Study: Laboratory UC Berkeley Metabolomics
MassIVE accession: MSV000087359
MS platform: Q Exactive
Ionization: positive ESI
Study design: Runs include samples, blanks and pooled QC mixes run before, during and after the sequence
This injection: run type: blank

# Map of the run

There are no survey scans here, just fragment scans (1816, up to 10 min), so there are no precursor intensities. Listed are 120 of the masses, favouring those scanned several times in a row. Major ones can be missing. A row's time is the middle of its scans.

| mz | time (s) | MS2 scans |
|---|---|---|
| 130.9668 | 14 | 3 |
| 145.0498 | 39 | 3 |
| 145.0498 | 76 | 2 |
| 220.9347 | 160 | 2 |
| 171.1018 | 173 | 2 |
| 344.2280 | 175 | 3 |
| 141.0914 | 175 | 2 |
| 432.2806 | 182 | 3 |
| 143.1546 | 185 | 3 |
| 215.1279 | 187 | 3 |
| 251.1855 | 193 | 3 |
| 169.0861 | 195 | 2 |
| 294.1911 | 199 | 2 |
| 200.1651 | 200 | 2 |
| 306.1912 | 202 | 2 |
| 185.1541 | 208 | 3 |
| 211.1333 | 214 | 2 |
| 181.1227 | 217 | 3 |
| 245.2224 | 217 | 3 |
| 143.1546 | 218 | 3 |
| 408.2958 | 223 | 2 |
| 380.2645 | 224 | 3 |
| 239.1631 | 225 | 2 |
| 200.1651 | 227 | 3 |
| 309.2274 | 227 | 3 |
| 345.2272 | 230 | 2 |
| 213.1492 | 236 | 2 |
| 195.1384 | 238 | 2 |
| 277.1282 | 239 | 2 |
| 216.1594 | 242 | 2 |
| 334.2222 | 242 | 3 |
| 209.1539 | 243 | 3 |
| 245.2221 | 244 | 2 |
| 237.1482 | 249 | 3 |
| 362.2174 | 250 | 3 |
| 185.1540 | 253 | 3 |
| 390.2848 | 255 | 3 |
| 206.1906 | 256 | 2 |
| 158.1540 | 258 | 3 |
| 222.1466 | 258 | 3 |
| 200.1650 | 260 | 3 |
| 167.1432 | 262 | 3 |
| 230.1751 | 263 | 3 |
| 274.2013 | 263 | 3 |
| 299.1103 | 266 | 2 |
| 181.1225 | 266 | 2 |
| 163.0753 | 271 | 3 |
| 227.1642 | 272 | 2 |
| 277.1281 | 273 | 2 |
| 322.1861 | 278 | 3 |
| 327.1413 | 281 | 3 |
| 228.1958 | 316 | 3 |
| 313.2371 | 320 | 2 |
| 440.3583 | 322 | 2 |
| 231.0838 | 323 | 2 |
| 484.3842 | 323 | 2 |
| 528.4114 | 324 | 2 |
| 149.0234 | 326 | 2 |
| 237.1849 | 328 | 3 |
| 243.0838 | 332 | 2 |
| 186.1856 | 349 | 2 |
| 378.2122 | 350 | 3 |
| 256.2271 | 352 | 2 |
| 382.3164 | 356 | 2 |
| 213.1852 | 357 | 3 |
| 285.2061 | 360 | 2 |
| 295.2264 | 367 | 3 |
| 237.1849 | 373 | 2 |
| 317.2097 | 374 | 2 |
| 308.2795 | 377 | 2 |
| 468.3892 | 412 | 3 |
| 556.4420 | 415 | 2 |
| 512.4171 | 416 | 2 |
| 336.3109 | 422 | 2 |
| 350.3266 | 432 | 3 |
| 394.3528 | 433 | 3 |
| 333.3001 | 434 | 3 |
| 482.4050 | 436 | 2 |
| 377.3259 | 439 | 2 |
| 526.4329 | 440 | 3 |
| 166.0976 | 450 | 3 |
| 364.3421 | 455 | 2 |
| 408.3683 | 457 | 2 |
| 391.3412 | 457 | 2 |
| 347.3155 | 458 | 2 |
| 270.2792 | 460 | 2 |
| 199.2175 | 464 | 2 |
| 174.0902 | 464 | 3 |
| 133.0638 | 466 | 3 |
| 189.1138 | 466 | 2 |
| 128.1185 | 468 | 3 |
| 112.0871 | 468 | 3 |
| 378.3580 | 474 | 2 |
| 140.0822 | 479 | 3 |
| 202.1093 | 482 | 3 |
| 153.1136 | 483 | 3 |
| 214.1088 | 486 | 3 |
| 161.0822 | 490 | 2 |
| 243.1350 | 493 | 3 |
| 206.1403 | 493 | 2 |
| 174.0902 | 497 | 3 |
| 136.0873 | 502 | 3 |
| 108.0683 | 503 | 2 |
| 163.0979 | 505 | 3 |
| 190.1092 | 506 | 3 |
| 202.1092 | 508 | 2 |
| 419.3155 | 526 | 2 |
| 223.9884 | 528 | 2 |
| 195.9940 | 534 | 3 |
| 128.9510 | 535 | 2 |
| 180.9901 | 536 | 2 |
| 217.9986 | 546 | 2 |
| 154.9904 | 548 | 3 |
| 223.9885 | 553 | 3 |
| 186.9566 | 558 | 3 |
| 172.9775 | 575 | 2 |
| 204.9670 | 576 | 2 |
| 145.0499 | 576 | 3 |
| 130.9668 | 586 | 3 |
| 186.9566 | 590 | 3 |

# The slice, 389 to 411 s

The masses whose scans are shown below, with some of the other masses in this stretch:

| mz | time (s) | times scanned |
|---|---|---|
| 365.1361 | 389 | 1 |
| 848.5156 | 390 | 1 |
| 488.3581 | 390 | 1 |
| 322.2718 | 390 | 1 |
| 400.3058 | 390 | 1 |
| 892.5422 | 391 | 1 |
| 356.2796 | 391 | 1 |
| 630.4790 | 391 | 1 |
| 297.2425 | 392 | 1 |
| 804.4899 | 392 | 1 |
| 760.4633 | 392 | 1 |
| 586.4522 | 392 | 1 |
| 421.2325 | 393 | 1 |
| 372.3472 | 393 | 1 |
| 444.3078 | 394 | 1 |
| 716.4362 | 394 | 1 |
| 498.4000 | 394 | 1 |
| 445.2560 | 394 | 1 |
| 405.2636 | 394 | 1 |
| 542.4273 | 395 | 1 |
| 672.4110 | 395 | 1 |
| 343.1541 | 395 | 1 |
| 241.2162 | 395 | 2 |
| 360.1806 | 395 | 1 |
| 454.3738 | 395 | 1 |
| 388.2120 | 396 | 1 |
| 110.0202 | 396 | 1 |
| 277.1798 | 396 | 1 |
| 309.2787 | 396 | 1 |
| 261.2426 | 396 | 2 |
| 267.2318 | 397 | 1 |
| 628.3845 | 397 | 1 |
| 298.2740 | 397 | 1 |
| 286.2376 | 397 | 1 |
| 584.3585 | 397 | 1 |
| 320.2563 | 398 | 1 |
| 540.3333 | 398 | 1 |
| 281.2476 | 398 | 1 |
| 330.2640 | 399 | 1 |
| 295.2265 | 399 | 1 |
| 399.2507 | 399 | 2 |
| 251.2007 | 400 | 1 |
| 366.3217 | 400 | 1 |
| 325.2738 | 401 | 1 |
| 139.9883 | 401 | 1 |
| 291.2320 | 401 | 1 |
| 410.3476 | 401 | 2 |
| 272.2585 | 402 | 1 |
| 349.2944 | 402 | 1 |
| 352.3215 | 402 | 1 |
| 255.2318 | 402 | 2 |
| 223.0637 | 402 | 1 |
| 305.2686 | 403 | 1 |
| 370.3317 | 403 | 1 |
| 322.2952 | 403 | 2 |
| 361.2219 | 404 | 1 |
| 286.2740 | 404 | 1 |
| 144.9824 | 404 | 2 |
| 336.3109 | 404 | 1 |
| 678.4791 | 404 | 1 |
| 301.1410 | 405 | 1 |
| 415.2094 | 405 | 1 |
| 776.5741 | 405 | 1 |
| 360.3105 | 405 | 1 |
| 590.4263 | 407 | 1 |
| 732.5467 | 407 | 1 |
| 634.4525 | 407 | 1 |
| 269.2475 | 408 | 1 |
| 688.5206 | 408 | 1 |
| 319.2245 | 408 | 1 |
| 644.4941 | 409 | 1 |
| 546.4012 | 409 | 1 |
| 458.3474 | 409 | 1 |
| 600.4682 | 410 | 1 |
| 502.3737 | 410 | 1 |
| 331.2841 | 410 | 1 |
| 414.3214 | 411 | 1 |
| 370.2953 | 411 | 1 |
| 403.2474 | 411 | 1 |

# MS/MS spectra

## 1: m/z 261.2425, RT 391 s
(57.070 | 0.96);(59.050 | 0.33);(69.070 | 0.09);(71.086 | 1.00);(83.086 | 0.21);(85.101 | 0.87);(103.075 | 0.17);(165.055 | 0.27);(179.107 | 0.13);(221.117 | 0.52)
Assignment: Likely formula C15H32O3 ([M+H]+, ion C15H33O3+). Confidence 0.98.

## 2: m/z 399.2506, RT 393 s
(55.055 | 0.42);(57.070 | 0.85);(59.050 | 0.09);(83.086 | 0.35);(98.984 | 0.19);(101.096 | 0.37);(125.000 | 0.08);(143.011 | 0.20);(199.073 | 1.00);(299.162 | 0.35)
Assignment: Assigned product ions: 199.073 C6H16O5P+, 57.070 C4H9+. C18H39O7P, seen as [M+H]+; assigned to Tri(butoxyethyl)phosphate, CCCCOCCOP(=O)(OCCOCCCC)OCCOCCCC. Confidence 0.97.
Ranked candidates for C18H39O7P [M+H]+:
- Tri(butoxyethyl)phosphate, CCCCOCCOP(=O)(OCCOCCCC)OCCOCCCC (97%)
- something else (3%)

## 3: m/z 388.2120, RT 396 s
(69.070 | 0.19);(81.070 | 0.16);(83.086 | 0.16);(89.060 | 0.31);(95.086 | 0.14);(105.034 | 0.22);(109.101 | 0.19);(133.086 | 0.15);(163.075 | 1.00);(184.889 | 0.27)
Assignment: Best ion formula, uncertain: C22H30NO5+. Confidence 0.58.

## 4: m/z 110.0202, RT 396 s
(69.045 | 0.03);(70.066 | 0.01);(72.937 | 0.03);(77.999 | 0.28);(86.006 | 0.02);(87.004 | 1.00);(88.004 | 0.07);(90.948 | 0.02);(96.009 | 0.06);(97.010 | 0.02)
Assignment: Likely inorganic or metal-containing ion. This scan alone may not settle the call. Confidence 0.89.

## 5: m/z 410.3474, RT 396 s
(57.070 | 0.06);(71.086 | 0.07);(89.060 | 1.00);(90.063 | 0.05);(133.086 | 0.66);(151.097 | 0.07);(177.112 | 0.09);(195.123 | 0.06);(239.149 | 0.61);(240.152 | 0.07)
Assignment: Likely formula C21H44O6 ([M+NH4]+, ion C21H48NO6+). Confidence 0.98.
Ranked candidates for C21H44O6 [M+NH4]+:
- 2-[2-[2-[2-(2-undecoxyethoxy)ethoxy]ethoxy]ethoxy]ethanol, CCCCCCCCCCCOCCOCCOCCOCCOCCO (43%)
- CCCCCCCCCC(C)OCCOCCOCCOCCOCCO (19%)
- CCCCCCCCC(CC)OCCOCCOCCOCCOCCO (6%)
- something else (32%)

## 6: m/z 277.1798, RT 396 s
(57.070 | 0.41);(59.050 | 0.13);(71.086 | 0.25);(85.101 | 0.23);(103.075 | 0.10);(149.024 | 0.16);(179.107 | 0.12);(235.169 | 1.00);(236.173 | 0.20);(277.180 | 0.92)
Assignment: The ion is C17H25O3+. Possibly formed in the source. Confidence 0.98.

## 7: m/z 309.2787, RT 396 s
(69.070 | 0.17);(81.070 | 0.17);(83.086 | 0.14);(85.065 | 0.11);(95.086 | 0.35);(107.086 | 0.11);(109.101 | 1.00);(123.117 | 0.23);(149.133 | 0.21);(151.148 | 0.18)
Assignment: The ion is C20H37O2+. Confidence 1.00.

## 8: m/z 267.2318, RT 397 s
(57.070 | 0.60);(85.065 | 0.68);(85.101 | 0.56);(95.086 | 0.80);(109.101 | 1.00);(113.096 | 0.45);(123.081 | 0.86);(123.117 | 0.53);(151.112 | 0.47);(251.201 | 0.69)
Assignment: Likely formula C17H30O2 ([M+H]+, ion C17H31O2+). Confidence 0.76.

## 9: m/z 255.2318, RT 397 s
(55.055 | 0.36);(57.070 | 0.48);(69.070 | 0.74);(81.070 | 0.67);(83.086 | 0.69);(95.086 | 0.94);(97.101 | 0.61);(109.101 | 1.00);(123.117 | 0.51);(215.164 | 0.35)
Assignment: Likely formula C16H30O2 ([M+H]+, ion C16H31O2+). Confidence 0.86.

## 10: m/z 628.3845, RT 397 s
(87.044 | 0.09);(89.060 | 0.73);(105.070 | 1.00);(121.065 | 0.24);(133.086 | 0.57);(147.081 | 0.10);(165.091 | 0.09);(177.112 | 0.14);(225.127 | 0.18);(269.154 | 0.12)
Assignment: Candidate ion formulas, none certain: C36H54NO8+ 0.80. Low-mass fragments fit 133.086 C6H13O3+, 121.065 C8H9O+, 105.070 C8H9+, 89.060 C4H9O2+, 87.044 C4H7O2+.

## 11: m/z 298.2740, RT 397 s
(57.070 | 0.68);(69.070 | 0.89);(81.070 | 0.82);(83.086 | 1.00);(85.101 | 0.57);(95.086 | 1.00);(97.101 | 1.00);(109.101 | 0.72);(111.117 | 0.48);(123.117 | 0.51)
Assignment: Peaks explained: 97.101 C7H13+, 95.086 C7H11+, 83.086 C6H11+. The ion is C18H36NO2+. Confidence 1.00.

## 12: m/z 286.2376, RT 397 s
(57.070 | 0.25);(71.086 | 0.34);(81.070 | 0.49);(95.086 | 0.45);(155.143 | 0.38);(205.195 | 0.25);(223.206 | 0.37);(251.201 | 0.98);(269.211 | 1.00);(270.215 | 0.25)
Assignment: Assigned ions: 269.211 C16H29O3+, 251.201 C16H27O2+, 81.070 C6H9+. Likely formula C16H28O3 ([M+NH4]+, ion C16H32NO3+). Confidence 0.95.

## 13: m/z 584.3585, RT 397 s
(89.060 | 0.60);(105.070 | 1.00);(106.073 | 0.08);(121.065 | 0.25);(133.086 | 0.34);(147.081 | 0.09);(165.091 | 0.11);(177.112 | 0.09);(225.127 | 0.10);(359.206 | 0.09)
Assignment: Candidate ion formulas, none certain: C34H50NO7+ 0.85. If C34H50NO7+: fragment formulas: 225.127 C16H17O+, 165.091 C10H13O2+, 121.065 C8H9O+, 105.070 C8H9+.

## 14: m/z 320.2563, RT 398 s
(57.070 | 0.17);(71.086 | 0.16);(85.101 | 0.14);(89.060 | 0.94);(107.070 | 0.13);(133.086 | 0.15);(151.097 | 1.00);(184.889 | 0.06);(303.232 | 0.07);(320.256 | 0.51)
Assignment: Best ion formula, uncertain: C18H35NNaO2+. Confidence 0.51.

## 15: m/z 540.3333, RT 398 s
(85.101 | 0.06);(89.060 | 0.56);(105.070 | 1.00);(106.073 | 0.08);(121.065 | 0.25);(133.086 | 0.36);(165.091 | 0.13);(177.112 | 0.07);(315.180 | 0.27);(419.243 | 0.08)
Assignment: Low-mass fragments fit 165.091 C10H13O2+, 133.086 C6H13O3+, 121.065 C8H9O+, 105.070 C8H9+, 89.060 C4H9O2+.

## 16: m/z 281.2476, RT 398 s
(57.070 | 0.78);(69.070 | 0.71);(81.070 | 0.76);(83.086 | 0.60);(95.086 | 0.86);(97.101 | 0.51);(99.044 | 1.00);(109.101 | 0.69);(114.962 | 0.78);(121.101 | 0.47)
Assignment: The ion is C18H33O2+. Confidence 1.00.

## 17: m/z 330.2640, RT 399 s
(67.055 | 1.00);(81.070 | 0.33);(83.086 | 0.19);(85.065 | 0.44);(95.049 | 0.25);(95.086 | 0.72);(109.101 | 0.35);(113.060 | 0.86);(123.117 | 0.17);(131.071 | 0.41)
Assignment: Fragment formulas: 113.060 C6H9O2+, 67.055 C5H7+. The ion is C18H36NO4+. Confidence 1.00.

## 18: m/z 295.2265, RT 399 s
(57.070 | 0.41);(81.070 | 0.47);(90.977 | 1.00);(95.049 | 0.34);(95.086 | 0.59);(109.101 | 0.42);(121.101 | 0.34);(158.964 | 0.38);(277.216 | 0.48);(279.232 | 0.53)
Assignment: Likely formula C18H30O3 ([M+H]+, ion C18H31O3+). Confidence 0.83.

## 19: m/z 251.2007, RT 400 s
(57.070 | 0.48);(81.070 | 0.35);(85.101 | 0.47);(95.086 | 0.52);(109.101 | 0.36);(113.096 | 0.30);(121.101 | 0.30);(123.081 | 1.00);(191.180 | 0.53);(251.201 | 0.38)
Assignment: Appears at about the same time as scan 12, and the two masses fit one molecule, C16H28O3, as [M+NH4]+ there and [M+H-H2O]+ here. The ion is then C16H27O2+.

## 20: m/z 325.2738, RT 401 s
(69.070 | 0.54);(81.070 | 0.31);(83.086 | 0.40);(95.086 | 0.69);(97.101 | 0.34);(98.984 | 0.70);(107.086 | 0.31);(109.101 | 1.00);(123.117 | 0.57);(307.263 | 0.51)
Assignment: Likely formula C20H36O3 ([M+H]+, ion C20H37O3+). Confidence 0.78.

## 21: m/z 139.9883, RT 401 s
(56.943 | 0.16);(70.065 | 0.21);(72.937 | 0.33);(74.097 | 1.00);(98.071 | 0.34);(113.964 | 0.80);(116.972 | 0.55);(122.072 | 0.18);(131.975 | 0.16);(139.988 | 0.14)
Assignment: Likely inorganic or metal-containing ion. This scan alone may not settle the call. Confidence 0.78.

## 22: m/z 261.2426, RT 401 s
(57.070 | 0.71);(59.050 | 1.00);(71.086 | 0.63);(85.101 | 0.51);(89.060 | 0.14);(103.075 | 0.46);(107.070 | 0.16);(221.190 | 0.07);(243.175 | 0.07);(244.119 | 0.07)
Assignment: Likely formula C15H32O3 ([M+H]+, ion C15H33O3+). Confidence 0.95.

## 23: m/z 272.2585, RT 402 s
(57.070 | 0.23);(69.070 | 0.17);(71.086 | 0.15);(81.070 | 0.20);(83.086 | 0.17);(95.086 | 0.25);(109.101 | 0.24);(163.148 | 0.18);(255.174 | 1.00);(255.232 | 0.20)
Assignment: Elutes with scan 9, and the two masses fit one molecule, C16H30O2, as [M+H]+ there and [M+NH4]+ here. The ion is then C16H34NO2+.

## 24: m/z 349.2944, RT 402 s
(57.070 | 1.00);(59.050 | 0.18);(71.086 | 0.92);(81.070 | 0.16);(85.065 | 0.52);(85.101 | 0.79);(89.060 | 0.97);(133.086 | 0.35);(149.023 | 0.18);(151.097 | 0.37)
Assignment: Fragment formulas: 71.086 C5H11+, 57.070 C4H9+. Likely formula C19H40O5 ([M+H]+, ion C19H41O5+). Confidence 0.96.
Ranked candidates for C19H40O5 [M+H]+:
- 2-[2-[2-(2-undecoxyethoxy)ethoxy]ethoxy]ethanol, CCCCCCCCCCCOCCOCCOCCOCCO (6%)
- CCCCCCCCCCOCC(C)OCCOCCOCCO (in silico) (4%)
- something else (90%)

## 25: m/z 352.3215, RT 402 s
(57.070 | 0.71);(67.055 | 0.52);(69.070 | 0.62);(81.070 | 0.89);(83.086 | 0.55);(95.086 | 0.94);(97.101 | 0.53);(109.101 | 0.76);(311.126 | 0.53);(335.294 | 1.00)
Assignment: The ion is C22H42NO2+. Confidence 1.00.

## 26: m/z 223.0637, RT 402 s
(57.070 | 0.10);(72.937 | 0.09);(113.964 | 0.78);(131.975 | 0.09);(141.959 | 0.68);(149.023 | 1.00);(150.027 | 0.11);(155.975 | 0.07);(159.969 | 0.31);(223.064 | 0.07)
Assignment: Likely inorganic or metal-containing ion. Confidence 0.80.

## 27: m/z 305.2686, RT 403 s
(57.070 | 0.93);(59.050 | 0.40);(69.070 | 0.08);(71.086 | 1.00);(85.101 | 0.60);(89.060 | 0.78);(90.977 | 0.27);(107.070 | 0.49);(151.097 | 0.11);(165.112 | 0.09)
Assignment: Assigned ions: 71.086 C5H11+, 57.070 C4H9+. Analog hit: Triethylene Glycol Monododecyl Ether | CCCCCCCCCCCCOCCOCCOCCO | [M+H]+ | delta -14.0157 | -CH2. That gives C17H36O4 ([M+H]+). The scaffold is a hypothesis.

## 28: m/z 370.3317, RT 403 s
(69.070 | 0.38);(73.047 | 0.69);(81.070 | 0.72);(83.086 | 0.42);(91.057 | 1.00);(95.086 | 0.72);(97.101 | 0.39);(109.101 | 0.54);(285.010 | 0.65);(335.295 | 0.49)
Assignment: The ion is C22H44NO3+. Confidence 0.98.

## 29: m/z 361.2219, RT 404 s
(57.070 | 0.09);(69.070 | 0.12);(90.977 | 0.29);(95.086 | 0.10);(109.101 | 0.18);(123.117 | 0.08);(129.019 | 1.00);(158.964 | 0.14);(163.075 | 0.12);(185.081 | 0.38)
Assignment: Tentatively Tributyl citrate, CCCCOC(=O)CC(O)(CC(=O)OCCCC)C(=O)OCCCC (C18H32O7, [M+H]+). Confidence 0.55.
Ranked candidates for C18H32O7 [M+H]+:
- Tributyl citrate, CCCCOC(=O)CC(O)(CC(=O)OCCCC)C(=O)OCCCC (55%)
- dibutyl 2-(1-butylperoxyethenyl)-2-hydroxybutanedioate, C=C(OOCCCC)C(O)(CC(=O)OCCCC)C(=O)OCCCC (12%)
- tris(2-methylpropyl) 2-hydroxypropane-1,2,3-tricarboxylate, CC(C)COC(=O)CC(O)(CC(=O)OCC(C)C)C(=O)OCC(C)C (4%)
- CCCCOC(=O)CC(O)(CC(=O)OCC(C)C)C(=O)OCC(C)C (4%)
- something else (25%)

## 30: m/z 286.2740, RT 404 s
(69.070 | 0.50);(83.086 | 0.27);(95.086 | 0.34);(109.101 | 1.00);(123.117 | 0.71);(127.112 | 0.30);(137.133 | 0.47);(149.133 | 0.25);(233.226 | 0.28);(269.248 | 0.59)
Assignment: Likely formula C17H32O2 ([M+NH4]+, ion C17H36NO2+). Confidence 0.96.

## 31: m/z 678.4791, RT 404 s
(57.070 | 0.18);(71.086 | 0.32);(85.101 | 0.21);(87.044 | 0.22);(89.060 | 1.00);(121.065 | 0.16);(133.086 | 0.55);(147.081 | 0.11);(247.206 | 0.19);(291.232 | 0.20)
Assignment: Peaks explained: 291.232 C19H31O2+, 133.086 C6H13O3+, 89.060 C4H9O2+, 87.044 C4H7O2+, 85.101 C6H13+, 71.086 C5H11+. [M+NH4]+ of C35H64O11; a weak lead is CCCCCCCCCc1ccc(OCCOCCOCCOCCOCCOCCOCCOCCOCCOCCO)cc1 or something close to it. Confidence 0.52.
Ranked candidates for C35H64O11 [M+NH4]+:
- CCCCCCCCCc1ccc(OCCOCCOCCOCCOCCOCCOCCOCCOCCOCCO)cc1 (17%)
- CCCCCCC(C)(C)c1ccc(OCCOCCOCCOCCOCCOCCOCCOCCOCCOCCO)cc1 (14%)
- CC(C)CC(C)CC(C)c1ccc(OCCOCCOCCOCCOCCOCCOCCOCCOCCOCCO)cc1 (6%)
- something else (63%)

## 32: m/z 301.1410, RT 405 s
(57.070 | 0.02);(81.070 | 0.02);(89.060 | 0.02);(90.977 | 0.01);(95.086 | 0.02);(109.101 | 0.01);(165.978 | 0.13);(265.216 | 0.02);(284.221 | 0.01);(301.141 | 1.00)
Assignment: Best ion formula, uncertain: C16H22NaO4+. This scan alone may not settle the call.

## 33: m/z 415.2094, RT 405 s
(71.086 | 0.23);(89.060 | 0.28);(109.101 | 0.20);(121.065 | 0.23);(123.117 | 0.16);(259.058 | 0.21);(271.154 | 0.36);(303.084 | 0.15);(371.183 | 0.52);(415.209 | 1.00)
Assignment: Best ion formula, uncertain: C22H32NaO6+. Confidence 0.83.

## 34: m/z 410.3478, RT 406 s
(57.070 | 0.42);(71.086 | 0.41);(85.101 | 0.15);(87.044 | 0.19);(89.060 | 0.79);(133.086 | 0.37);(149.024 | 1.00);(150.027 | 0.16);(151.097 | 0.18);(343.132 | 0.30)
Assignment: The ion is C21H48NO6+. Confidence 1.00.

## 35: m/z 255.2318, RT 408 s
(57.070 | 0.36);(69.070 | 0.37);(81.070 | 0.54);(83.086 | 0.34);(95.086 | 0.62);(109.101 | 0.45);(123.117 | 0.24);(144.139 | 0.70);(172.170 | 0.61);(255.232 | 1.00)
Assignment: Fragment formulas: 95.086 C7H11+, 81.070 C6H9+. The ion is C16H31O2+. Confidence 1.00.

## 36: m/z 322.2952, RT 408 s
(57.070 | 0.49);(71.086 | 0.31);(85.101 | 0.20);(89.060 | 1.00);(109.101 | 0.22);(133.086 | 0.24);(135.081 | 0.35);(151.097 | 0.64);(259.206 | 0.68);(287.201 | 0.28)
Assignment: Comes out with scan 27, and the two masses fit one molecule, C17H36O4, as [M+H]+ there and [M+NH4]+ here. So this ion is probably C17H40NO4+.
Ranked candidates for C17H36O4 [M+NH4]+:
- 2-[2-(2-undecoxyethoxy)ethoxy]ethanol, CCCCCCCCCCCOCCOCCOCCO (44%)
- 2-[2-[2-(8-methyldecoxy)ethoxy]ethoxy]ethanol, CCC(C)CCCCCCCOCCOCCOCCO (4%)
- something else (52%)

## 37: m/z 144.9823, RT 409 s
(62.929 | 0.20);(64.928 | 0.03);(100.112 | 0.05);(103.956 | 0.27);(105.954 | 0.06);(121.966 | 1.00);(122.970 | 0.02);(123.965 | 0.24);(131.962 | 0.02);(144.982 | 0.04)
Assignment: Likely inorganic or metal-containing ion. Confidence 0.80.

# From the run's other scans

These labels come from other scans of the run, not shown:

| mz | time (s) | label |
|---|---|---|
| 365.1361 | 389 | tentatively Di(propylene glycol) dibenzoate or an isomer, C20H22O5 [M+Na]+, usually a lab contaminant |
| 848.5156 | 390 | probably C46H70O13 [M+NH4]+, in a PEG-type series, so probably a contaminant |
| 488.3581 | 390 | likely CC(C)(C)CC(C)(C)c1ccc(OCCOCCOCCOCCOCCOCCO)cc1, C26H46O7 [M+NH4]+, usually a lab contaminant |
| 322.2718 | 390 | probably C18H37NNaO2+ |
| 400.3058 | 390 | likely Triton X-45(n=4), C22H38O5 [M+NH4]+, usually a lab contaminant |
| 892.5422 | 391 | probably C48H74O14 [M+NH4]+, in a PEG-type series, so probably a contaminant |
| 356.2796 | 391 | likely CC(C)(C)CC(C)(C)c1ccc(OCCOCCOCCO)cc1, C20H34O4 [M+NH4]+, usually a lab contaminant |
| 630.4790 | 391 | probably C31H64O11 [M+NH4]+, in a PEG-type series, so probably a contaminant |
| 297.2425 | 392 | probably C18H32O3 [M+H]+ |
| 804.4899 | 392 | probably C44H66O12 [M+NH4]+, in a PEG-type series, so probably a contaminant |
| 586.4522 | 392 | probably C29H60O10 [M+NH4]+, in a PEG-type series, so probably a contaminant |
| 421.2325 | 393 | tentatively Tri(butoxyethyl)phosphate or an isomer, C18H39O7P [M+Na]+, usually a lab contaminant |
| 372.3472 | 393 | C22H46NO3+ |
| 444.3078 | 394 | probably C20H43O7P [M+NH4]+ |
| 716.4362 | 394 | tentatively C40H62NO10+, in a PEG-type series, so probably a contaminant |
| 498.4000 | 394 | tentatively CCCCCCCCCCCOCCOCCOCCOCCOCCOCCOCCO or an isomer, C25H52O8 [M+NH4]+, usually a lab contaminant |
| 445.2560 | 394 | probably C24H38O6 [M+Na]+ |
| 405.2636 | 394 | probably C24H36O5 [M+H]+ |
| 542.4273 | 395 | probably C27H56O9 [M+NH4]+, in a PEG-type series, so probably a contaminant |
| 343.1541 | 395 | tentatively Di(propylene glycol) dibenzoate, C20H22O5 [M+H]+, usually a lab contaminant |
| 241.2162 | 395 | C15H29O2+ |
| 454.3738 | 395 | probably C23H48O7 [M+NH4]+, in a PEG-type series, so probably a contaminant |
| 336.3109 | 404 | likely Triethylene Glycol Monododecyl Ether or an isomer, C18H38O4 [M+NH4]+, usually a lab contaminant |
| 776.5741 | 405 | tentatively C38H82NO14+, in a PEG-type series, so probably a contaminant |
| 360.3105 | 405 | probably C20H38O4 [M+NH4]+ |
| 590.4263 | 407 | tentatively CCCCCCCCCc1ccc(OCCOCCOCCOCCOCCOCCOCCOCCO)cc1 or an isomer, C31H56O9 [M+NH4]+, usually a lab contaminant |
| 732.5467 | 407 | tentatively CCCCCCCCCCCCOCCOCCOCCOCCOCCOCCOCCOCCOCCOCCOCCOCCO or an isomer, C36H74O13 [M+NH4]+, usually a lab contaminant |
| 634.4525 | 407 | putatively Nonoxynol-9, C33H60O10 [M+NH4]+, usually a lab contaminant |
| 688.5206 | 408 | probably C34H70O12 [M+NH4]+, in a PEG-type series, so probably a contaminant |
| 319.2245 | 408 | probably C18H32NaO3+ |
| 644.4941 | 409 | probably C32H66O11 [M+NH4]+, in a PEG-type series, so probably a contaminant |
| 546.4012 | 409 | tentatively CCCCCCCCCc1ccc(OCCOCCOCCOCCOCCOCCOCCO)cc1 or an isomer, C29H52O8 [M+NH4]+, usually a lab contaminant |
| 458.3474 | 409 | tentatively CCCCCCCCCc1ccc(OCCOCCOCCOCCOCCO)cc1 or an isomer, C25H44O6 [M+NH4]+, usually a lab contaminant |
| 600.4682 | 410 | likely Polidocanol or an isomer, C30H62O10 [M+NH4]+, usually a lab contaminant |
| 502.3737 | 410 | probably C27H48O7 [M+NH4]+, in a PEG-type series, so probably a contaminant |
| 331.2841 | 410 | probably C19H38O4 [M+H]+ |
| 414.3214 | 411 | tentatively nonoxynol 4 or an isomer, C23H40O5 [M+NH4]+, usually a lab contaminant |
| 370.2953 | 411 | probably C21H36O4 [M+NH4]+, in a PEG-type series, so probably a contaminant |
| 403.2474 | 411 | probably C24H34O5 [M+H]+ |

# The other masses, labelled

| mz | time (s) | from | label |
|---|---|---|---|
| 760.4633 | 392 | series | probably an ethoxylated polymer, in a series with steps of C2H4O |
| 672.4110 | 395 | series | probably an ethoxylated polymer, in a series with steps of C2H4O |
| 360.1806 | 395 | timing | probably [M+NH4]+ of the molecule that gives 343.1541 (tentatively Di(propylene glycol) dibenzoate), usually a lab contaminant |
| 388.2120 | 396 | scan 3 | tentatively C22H30NO5+ |
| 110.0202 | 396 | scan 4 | probably an inorganic or metal-containing ion |
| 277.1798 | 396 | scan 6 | C17H25O3+ |
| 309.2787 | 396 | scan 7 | C20H37O2+ |
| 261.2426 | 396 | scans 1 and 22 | probably C15H32O3 [M+H]+ |
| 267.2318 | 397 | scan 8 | probably C17H30O2 [M+H]+ |
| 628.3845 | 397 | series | probably an ethoxylated polymer, in a series with steps of C2H4O |
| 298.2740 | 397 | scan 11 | C18H36NO2+ |
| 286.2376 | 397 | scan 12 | probably C16H28O3 [M+NH4]+ |
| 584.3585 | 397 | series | probably an ethoxylated polymer, in a series with steps of C2H4O |
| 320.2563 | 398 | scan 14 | tentatively C18H35NNaO2+ |
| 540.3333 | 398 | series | probably an ethoxylated polymer, in a series with steps of C2H4O |
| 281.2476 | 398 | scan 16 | C18H33O2+ |
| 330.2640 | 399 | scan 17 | C18H36NO4+ |
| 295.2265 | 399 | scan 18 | probably C18H30O3 [M+H]+ |
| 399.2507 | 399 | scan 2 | Tri(butoxyethyl)phosphate, C18H39O7P [M+H]+, usually a lab contaminant |
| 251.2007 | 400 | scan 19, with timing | probably [M+H-H2O]+ of the molecule that gives 286.2376 (C16H28O3) |
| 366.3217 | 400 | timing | probably [M+NH4]+ of the molecule that gives 349.2944 (C19H40O5) |
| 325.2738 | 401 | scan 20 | probably C20H36O3 [M+H]+ |
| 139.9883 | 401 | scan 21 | probably an inorganic or metal-containing ion |
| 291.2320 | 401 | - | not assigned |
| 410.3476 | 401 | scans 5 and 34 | probably C21H44O6 [M+NH4]+, in a PEG-type series, so probably a contaminant |
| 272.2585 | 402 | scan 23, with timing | probably [M+NH4]+ of the molecule that gives 255.2318 (C16H30O2) |
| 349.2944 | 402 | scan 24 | probably C19H40O5 [M+H]+ |
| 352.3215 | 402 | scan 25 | C22H42NO2+ |
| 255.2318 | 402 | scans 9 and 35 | probably C16H30O2 [M+H]+ |
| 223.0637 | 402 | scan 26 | probably an inorganic or metal-containing ion |
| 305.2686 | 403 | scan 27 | probably C17H36O4 [M+H]+ |
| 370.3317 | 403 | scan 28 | C22H44NO3+ |
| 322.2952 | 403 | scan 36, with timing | probably [M+NH4]+ of the molecule that gives 305.2686 (C17H36O4) |
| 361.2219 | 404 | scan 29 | tentatively Tributyl citrate, C18H32O7 [M+H]+, usually a lab contaminant |
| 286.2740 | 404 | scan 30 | probably C17H32O2 [M+NH4]+ |
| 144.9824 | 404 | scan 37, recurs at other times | probably an inorganic or metal-containing ion (perhaps background, or a peak's tail) |
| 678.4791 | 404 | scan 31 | tentatively CCCCCCCCCc1ccc(OCCOCCOCCOCCOCCOCCOCCOCCOCCOCCO)cc1 or an isomer, C35H64O11 [M+NH4]+, usually a lab contaminant |
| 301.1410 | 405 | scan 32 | tentatively C16H22NaO4+ |
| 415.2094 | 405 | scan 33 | tentatively C22H32NaO6+ |
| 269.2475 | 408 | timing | probably [M+H]+ of the molecule that gives 286.2740 (C17H32O2) |

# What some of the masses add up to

- At 395 s, 2 masses probably come from one molecule, tentatively Di(propylene glycol) dibenzoate (C20H22O5), usually a lab contaminant: 343.1541 [M+H]+ and 360.1806 [M+NH4]+.
- At 397 s, 2 masses probably come from one molecule, C16H28O3: 286.2376 [M+NH4]+ and 251.2007 [M+H-H2O]+.
- At 402 s, 2 masses probably come from one molecule, C19H40O5: 349.2944 [M+H]+ and 366.3217 [M+NH4]+.
- At 402 s, 2 masses probably come from one molecule, C16H30O2: 255.2318 [M+H]+ and 272.2585 [M+NH4]+.
- At 403 s, 2 masses probably come from one molecule, C17H36O4: 305.2686 [M+H]+ and 322.2952 [M+NH4]+.
- At 404 s, 2 masses probably come from one molecule, C17H32O2: 286.2740 [M+NH4]+ and 269.2475 [M+H]+.